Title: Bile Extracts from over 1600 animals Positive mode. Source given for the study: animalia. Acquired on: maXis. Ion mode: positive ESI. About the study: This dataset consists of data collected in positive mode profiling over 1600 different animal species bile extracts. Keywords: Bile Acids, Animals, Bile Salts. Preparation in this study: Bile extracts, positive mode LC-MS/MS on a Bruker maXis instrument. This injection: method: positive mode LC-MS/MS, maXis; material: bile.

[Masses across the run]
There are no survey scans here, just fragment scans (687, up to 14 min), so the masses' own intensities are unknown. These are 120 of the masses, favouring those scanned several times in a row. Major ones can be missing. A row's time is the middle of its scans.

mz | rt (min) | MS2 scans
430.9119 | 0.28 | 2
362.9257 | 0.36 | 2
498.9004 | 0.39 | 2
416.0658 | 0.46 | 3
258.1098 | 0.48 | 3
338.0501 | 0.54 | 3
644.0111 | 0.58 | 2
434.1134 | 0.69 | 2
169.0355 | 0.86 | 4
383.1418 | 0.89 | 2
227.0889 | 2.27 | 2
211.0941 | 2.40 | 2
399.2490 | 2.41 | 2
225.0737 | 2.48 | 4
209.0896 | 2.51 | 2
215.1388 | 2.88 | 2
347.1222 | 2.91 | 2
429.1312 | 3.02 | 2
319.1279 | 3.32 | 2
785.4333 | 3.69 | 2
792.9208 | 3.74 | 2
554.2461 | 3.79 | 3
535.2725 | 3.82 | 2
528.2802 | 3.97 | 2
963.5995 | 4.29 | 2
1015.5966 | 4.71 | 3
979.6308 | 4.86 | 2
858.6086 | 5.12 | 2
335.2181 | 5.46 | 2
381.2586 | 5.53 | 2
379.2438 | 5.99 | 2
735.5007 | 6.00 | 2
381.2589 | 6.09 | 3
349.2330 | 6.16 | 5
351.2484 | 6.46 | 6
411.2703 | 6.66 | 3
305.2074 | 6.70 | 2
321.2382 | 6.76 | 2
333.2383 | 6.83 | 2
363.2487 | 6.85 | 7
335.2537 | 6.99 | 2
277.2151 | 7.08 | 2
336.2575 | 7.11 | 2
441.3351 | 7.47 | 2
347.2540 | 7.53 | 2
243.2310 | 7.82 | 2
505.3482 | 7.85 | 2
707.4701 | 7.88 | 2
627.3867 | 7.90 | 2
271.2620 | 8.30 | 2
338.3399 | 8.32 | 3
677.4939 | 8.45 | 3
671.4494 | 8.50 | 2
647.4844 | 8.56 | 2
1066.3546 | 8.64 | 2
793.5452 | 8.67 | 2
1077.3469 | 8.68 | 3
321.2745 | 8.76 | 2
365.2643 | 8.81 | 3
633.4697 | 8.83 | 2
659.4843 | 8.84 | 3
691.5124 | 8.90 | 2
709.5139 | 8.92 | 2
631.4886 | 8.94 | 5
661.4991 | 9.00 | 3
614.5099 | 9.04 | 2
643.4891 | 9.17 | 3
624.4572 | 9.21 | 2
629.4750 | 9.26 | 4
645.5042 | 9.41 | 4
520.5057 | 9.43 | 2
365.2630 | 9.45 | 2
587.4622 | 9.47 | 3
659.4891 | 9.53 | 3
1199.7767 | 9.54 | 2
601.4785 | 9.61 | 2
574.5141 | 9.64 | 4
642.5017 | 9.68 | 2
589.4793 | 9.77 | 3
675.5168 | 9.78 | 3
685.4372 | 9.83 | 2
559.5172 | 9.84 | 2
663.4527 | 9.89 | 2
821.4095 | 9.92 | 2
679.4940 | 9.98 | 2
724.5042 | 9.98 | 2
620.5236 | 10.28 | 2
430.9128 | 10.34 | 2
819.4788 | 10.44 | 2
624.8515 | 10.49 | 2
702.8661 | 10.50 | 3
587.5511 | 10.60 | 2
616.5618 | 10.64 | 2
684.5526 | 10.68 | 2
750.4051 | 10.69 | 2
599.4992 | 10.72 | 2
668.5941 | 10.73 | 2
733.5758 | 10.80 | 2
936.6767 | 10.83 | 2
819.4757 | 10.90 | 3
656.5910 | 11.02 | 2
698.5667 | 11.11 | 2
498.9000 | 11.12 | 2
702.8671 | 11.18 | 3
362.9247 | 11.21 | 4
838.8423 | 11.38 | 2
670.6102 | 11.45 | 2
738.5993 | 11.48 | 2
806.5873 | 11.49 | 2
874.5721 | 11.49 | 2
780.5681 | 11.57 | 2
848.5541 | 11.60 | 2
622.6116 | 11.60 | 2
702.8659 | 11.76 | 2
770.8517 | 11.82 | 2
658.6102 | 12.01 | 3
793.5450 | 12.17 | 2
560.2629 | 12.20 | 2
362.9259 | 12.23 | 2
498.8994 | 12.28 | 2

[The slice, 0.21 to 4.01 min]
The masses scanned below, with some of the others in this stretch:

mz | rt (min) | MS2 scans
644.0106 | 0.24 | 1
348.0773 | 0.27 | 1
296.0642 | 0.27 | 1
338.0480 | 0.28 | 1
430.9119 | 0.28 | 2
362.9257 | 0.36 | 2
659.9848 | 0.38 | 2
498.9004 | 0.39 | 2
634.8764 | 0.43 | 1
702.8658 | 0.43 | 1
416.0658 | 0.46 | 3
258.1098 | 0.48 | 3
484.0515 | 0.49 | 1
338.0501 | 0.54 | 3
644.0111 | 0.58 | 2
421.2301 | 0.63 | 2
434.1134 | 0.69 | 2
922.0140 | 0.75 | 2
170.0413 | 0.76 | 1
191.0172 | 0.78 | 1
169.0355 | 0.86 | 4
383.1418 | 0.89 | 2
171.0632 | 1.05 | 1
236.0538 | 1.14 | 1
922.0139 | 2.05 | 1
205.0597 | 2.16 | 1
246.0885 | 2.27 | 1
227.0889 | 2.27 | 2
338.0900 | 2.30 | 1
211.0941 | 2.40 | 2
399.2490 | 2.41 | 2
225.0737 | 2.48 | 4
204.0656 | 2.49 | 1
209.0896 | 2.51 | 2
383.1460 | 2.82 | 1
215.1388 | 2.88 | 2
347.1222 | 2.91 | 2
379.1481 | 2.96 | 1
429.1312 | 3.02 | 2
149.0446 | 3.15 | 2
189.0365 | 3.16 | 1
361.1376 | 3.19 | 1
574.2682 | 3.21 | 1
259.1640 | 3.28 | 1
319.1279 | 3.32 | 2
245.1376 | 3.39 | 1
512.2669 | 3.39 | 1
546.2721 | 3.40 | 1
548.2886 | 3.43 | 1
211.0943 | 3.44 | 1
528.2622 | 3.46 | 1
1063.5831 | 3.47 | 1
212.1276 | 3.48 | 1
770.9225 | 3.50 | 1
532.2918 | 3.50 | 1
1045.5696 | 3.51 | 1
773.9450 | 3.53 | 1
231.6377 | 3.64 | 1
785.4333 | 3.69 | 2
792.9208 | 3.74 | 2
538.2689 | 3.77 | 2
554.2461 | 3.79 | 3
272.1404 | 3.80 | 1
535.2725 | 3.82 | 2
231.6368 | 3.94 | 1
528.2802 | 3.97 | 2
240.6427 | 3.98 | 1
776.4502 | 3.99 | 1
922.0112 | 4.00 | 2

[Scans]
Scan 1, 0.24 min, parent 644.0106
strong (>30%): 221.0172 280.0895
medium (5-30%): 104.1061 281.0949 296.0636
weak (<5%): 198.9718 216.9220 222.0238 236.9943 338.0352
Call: Reads as inorganic or metal-containing ion. This scan alone may not settle the call.

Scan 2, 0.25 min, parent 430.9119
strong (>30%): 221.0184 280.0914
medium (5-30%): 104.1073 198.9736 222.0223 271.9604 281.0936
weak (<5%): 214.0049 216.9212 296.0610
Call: Reads as salt cluster ion. This scan alone may not settle the call.

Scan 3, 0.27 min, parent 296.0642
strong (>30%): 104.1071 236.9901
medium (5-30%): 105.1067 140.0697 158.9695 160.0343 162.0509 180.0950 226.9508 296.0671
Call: Likely Glycero-3-phosphocholine, C[N+](C)(C)CCOP(=O)([O-])OCC(O)CO (C8H20NO6P, [M+K]+). This scan alone may not settle the call.
Chance of each structure for C8H20NO6P [M+K]+:
0.80 Glycero-3-phosphocholine, C[N+](C)(C)CCOP(=O)([O-])OCC(O)CO
0.20 other
Peak assignments:
296.0671 C8H20KNO6P+ precursor
236.9901 C5H11KO6P+ (piece *CCOP(=O)([O-])OCC(O)CO)
140.0697 C7H10NO2+
104.1071 C5H14NO+ choline

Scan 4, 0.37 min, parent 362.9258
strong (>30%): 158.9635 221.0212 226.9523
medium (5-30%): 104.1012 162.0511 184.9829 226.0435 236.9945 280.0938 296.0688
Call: Reads as salt cluster ion. This scan alone may not settle the call.

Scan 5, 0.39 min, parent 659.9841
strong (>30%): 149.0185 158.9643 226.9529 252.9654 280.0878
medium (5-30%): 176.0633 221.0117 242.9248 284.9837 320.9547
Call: Reads as inorganic or metal-containing ion. This scan alone may not settle the call.

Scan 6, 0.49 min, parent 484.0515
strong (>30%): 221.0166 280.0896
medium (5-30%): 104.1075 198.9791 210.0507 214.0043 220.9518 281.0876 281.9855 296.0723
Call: Best ion formula, uncertain: C23H19ClN3O3S2+.

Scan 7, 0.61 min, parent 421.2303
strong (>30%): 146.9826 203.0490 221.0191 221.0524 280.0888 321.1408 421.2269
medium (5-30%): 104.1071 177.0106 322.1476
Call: [M+Na]+ of C18H39O7P; best candidate, uncertain: Tri(butoxyethyl)phosphate, CCCCOCCOP(=O)(OCCOCCCC)OCCOCCCC. Likely class: Organic phosphoric acids and derivatives.
Chance of each structure for C18H39O7P [M+Na]+:
0.63 Tri(butoxyethyl)phosphate, CCCCOCCOP(=O)(OCCOCCCC)OCCOCCCC
0.37 other
Peak assignments:
421.2269 C18H39NaO7P+ precursor
321.1408 C12H27NaO6P+ loss of C6H12O

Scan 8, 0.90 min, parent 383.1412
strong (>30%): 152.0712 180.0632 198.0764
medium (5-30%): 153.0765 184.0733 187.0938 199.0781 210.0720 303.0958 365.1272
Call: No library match. Ranked ion formulas (unconfirmed): C21H23N2O3S+, score 0.84. Top candidate: [M+H]+ of C21H22N2O3S. Under C21H23N2O3S+: assigned product ions: 365.1272 C21H21N2O2S+, 303.0958 C19H15N2S+, 180.0632 C9H10NO3+, 152.0712 C8H10NO2+.

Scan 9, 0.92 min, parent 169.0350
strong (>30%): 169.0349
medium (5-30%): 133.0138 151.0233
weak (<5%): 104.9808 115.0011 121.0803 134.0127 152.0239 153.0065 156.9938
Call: Best ion formula, uncertain: C4H9O7+. Another ion of the same compound would help confirm this.
Peak assignments:
169.0349 C4H9O7+ precursor
151.0233 C4H7O6+ loss of H2O
133.0138 C4H5O5+ loss of 2 H2O
115.0011 C4H3O4+ loss of 3 H2O
104.9808 C2HO5+

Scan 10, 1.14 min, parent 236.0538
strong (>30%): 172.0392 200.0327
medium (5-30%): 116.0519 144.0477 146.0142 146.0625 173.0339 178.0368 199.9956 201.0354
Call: Best ion formula, uncertain: C11H10NO5+.
Peak assignments:
200.0327 C11H6NO3+ loss of 2 H2O
172.0392 C10H6NO2+ loss of CH2O2 + H2O

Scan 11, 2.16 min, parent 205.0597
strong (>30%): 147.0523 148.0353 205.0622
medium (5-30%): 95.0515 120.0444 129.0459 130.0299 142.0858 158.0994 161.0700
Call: The ion is C10H9N2O3+. This scan alone may not settle the call. Much of the strong signal is not assigned to this ion.

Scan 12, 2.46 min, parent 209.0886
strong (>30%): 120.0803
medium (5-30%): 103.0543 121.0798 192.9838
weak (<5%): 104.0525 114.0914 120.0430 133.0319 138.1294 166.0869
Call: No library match. Ranked ion formulas (unconfirmed): C11H11F2N2+, score 0.21.

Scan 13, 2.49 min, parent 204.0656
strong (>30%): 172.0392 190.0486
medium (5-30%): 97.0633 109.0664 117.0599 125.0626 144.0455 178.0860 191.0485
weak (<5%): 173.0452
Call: Likely formula C11H9NO3 ([M+H]+, ion C11H10NO3+). Likely class: Quinolines and derivatives.
Chance of each structure for C11H9NO3 [M+H]+:
0.16 methyl 4-oxo-1H-quinoline-3-carboxylate, COC(=O)c1c[nH]c2ccccc2c1=O
0.84 other
Peak assignments:
190.0486 C10H8NO3+ loss of CH2
172.0392 C10H6NO2+ loss of CH4O
144.0455 C9H6NO+ loss of C2H4O2

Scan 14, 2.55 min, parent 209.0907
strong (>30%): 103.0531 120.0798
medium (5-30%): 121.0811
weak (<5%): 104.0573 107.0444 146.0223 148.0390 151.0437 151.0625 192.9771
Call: Likely formula C10H12N2O3 ([M+H]+, ion C10H13N2O3+). Likely class: Carboxylic acids and derivatives.
Chance of each structure for C10H12N2O3 [M+H]+:
0.46 N-carbamoylphenylalanine, NC(=O)NC(Cc1ccccc1)C(=O)O
0.54 other
Peak assignments:
120.0798 C8H10N+ loss of C2H3NO3
103.0531 C8H7+ loss of C2H6N2O3

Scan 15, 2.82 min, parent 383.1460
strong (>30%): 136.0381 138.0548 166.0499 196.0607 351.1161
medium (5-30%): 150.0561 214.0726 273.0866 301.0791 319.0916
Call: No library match. Ranked ion formulas (unconfirmed): C17H23N2O8+, score 0.08.

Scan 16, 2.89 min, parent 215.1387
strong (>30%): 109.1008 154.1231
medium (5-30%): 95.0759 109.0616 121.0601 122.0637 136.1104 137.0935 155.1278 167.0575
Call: Best ion formula, uncertain: C10H19N2O3+.
Chance of each structure for C10H18N2O3 [M+H]+:
0.28 Dethiobiotin, CC1NC(=O)NC1CCCCCC(=O)O
0.72 other
Peak assignments:
154.1231 C9H16NO+ loss of CH3NO2
136.1104 C9H14N+ loss of CH5NO3
121.0601 C3H9N2O3+ loss of C7H10
109.1008 C8H13+ loss of C2H6N2O3
109.0616 C2H9N2O3+ loss of C8H10

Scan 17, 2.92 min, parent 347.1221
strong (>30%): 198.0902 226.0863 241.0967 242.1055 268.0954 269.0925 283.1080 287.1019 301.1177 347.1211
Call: Best ion formula, uncertain: C17H19N2O6+.
Peak assignments:
347.1211 C17H19N2O6+ precursor
301.1177 C16H17N2O4+ loss of CH2O2
287.1019 C15H15N2O4+ loss of C2H4O2
283.1080 C16H15N2O3+ loss of CH2O2 + H2O
269.0925 C15H13N2O3+ loss of C2H6O3
268.0954 C16H14NO3+ loss of CH5NO3
241.0967 C14H13N2O2+ loss of C3H6O4
226.0863 C14H12NO2+ loss of C3H7NO4
198.0902 C13H12NO+ loss of C4H7NO5

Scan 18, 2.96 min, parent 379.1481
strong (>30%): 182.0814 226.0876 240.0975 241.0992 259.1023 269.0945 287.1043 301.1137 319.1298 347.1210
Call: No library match. No confident formula. Precursor loses CH4O to 347.1210, C2H4O2 to 319.1298.

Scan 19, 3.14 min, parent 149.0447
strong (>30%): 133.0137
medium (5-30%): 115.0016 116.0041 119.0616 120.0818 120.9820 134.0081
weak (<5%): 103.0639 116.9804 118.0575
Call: Best ion formula, uncertain: C6H13S2+. This scan alone may not settle the call.
Peak assignments:
133.0137 C5H9S2+ loss of CH4

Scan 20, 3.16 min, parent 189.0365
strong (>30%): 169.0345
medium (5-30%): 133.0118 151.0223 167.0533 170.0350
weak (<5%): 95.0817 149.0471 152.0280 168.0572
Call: Best ion formula, uncertain: C5H10NaO6+. Another ion of the same compound would help confirm this. Much of the strong signal is not assigned to this ion.

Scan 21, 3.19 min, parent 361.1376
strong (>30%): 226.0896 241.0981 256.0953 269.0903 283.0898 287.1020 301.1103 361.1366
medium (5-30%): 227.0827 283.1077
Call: Likely formula C18H20N2O6 ([M+H]+, ion C18H21N2O6+). This scan alone may not settle the call.
Peak assignments:
361.1366 C18H21N2O6+ precursor
287.1020 C15H15N2O4+ loss of C3H6O2
283.1077 C16H15N2O3+ loss of C2H6O3
283.0898 C12H15N2O6+ loss of C6H6
269.0903 C15H13N2O3+ loss of C3H8O3
256.0953 C15H14NO3+ loss of C3H7NO3
241.0981 C14H13N2O2+ loss of C4H8O4
227.0827 C13H11N2O2+ loss of C5H10O4

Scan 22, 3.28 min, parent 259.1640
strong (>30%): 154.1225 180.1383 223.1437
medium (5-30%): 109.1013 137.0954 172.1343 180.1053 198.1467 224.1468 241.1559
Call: Likely formula C12H22N2O4 ([M+H]+, ion C12H23N2O4+).
Peak assignments:
241.1559 C12H21N2O3+ loss of H2O
223.1437 C12H19N2O2+ loss of 2 H2O
198.1467 C11H20NO2+ loss of CH3NO2
180.1383 C11H18NO+ loss of CH5NO3
172.1343 C9H18NO2+ loss of C3H5NO2
154.1225 C9H16NO+ loss of C3H7NO3
137.0954 C9H13O+ loss of C3H10N2O3
109.1013 C8H13+ loss of C4H10N2O4

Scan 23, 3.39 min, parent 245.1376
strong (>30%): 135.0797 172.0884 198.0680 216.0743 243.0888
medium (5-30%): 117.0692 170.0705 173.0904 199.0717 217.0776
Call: Best ion formula, uncertain: C12H21O5+. Another ion of the same compound would help confirm this. Much of the strong signal is not assigned to this ion.

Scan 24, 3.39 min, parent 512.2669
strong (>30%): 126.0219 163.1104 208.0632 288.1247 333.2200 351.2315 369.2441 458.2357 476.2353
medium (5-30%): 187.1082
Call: Likely formula C26H41NO7S ([M+H]+, ion C26H42NO7S+). Likely class: Steroids and steroid derivatives.
Peak assignments:
458.2357 C26H36NO4S+ loss of 3 H2O
333.2200 C24H29O+
208.0632 C7H14NO4S+
163.1104 C11H15O+
126.0219 C2H8NO3S+

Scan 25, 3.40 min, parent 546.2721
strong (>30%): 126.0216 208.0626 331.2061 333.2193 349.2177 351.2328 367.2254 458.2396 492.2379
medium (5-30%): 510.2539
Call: Best ion formula, uncertain: C26H44NO9S+.
Peak assignments:
510.2539 C26H40NO7S+ loss of 2 H2O
492.2379 C26H38NO6S+ loss of 3 H2O
333.2193 C24H29O+
208.0626 C7H14NO4S+
126.0216 C2H8NO3S+

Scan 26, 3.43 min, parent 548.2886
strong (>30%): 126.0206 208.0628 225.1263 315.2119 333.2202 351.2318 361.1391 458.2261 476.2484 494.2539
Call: Best ion formula, uncertain: C26H46NO9S+. Another ion of the same compound would help confirm this.
Peak assignments:
494.2539 C26H40NO6S+ loss of 3 H2O
476.2484 C26H38NO5S+
225.1263 C16H17O+
208.0628 C7H14NO4S+
126.0206 C2H8NO3S+

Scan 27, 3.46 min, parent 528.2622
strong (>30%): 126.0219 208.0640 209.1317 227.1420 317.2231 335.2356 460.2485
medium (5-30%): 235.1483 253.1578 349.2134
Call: Best ion formula, uncertain: C26H42NO8S+. Likely class: Steroids and steroid derivatives.
Peak assignments:
349.2134 C24H29O2+
335.2356 C24H31O+
317.2231 C24H29+
253.1578 C18H21O+
227.1420 C16H19O+
209.1317 C16H17+
208.0640 C7H14NO4S+
126.0219 C2H8NO3S+

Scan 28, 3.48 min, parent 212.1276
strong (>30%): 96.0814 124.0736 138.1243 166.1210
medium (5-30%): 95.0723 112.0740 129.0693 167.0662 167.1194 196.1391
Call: Likely formula C11H17NO3 ([M+H]+, ion C11H18NO3+).

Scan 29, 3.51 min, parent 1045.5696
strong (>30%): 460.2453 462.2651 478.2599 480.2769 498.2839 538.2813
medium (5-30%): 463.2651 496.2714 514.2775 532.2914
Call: Best ion formula, uncertain: C52H89N2O15S2+. Another ion of the same compound would help confirm this.
Peak assignments:
460.2453 C29H34NO4+

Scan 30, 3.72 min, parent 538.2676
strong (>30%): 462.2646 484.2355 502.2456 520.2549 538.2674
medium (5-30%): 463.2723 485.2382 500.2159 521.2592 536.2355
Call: C26H33FN9O3+ fits the precursor's mass; [M+H]+ of C26H32FN9O3. Structure not assigned.
Peak assignments:
538.2674 C26H33FN9O3+ precursor
520.2549 C26H31FN9O2+ loss of H2O
502.2456 C26H29FN9O+ loss of 2 H2O
484.2355 C26H27FN9+ loss of 3 H2O
463.2723 C25H32FN8+ loss of CHNO3

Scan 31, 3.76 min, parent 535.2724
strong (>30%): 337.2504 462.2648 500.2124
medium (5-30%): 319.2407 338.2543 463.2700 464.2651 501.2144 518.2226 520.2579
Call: Best ion formula, uncertain: C27H44NaO7S+. Another ion of the same compound would help confirm this.

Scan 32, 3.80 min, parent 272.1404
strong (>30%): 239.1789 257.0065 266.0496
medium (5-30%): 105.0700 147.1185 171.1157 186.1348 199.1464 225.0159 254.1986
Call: Best ion formula, uncertain: C15H18N3O2+. This scan alone may not settle the call. Much of the strong signal is not assigned to this ion.

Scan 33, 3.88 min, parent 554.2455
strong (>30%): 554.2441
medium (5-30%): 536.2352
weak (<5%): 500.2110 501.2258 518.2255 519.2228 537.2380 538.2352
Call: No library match. No confident formula. Precursor loses H2O to 536.2352, 2 H2O to 518.2255, 3 H2O to 500.2110.

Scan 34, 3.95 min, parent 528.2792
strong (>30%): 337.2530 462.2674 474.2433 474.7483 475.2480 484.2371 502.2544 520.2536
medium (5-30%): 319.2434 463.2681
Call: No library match. No confident formula.

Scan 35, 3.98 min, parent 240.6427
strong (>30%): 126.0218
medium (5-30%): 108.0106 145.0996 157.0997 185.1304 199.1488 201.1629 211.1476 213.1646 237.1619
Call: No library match. No confident formula.

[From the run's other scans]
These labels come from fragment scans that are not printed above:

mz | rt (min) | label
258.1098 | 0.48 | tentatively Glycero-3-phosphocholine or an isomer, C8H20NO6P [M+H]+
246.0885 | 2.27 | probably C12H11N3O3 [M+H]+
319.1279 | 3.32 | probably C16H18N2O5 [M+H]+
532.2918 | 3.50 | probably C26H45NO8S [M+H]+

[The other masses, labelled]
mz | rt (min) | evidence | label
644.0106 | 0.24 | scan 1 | probably an inorganic or metal-containing ion
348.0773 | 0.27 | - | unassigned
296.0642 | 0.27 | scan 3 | likely Glycero-3-phosphocholine, C8H20NO6P [M+K]+
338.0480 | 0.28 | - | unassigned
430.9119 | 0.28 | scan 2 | probably a salt cluster ion
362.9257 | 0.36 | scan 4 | probably a salt cluster ion
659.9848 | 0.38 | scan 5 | probably an inorganic or metal-containing ion
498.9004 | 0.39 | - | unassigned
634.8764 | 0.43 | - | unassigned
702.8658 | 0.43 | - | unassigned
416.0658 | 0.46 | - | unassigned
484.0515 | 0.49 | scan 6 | tentatively C23H19ClN3O3S2+
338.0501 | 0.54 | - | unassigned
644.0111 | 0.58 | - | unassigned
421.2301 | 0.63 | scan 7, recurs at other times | tentatively Tri(butoxyethyl)phosphate, C18H39O7P [M+Na]+, usually a lab contaminant (perhaps background, or a peak's tail)
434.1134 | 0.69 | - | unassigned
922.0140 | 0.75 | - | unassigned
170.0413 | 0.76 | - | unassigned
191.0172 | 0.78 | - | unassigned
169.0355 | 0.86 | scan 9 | tentatively C4H9O7+
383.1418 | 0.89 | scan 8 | unassigned
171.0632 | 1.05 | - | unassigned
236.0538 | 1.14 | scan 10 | tentatively C11H10NO5+
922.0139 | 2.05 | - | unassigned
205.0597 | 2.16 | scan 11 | probably C10H9N2O3+ (the spectrum may be mixed)
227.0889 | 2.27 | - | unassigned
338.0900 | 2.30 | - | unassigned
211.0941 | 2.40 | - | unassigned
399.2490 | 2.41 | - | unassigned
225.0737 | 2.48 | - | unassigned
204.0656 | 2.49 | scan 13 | probably C11H9NO3 [M+H]+
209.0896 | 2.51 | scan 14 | probably C10H12N2O3 [M+H]+
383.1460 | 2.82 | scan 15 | unassigned
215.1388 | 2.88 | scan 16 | tentatively C10H19N2O3+
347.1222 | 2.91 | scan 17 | tentatively C17H19N2O6+
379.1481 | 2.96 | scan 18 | unassigned
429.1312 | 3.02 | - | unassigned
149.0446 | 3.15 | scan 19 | tentatively C6H13S2+
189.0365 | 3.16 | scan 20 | tentatively C5H10NaO6+ (the spectrum may be mixed)
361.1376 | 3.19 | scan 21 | probably C18H20N2O6 [M+H]+
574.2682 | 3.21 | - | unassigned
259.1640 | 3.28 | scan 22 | probably C12H22N2O4 [M+H]+
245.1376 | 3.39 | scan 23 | tentatively C12H21O5+ (the spectrum may be mixed)
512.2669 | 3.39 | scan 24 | probably C26H41NO7S [M+H]+
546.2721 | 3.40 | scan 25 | tentatively C26H44NO9S+
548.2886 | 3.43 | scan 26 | tentatively C26H46NO9S+
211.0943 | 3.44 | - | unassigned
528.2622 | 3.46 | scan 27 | tentatively C26H42NO8S+
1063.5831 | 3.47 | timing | probably [2M+H]+ of the molecule that gives 532.2918 (C26H45NO8S)
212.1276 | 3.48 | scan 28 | probably C11H17NO3 [M+H]+
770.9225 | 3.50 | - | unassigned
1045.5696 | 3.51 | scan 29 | tentatively C52H89N2O15S2+
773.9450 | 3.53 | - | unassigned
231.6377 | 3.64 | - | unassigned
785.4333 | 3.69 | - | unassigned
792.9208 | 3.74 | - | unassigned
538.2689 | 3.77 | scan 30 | probably C26H32FN9O3 [M+H]+
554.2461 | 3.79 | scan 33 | unassigned
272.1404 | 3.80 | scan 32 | tentatively C15H18N3O2+ (the spectrum may be mixed)
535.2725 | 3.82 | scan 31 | tentatively C27H44NaO7S+
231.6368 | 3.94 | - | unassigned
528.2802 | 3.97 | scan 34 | unassigned
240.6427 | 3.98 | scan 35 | unassigned
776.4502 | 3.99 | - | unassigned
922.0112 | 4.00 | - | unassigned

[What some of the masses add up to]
- At 3.50 min, 2 masses probably come from one molecule, C26H45NO8S: 532.2918 [M+H]+ and 1063.5831 [2M+H]+.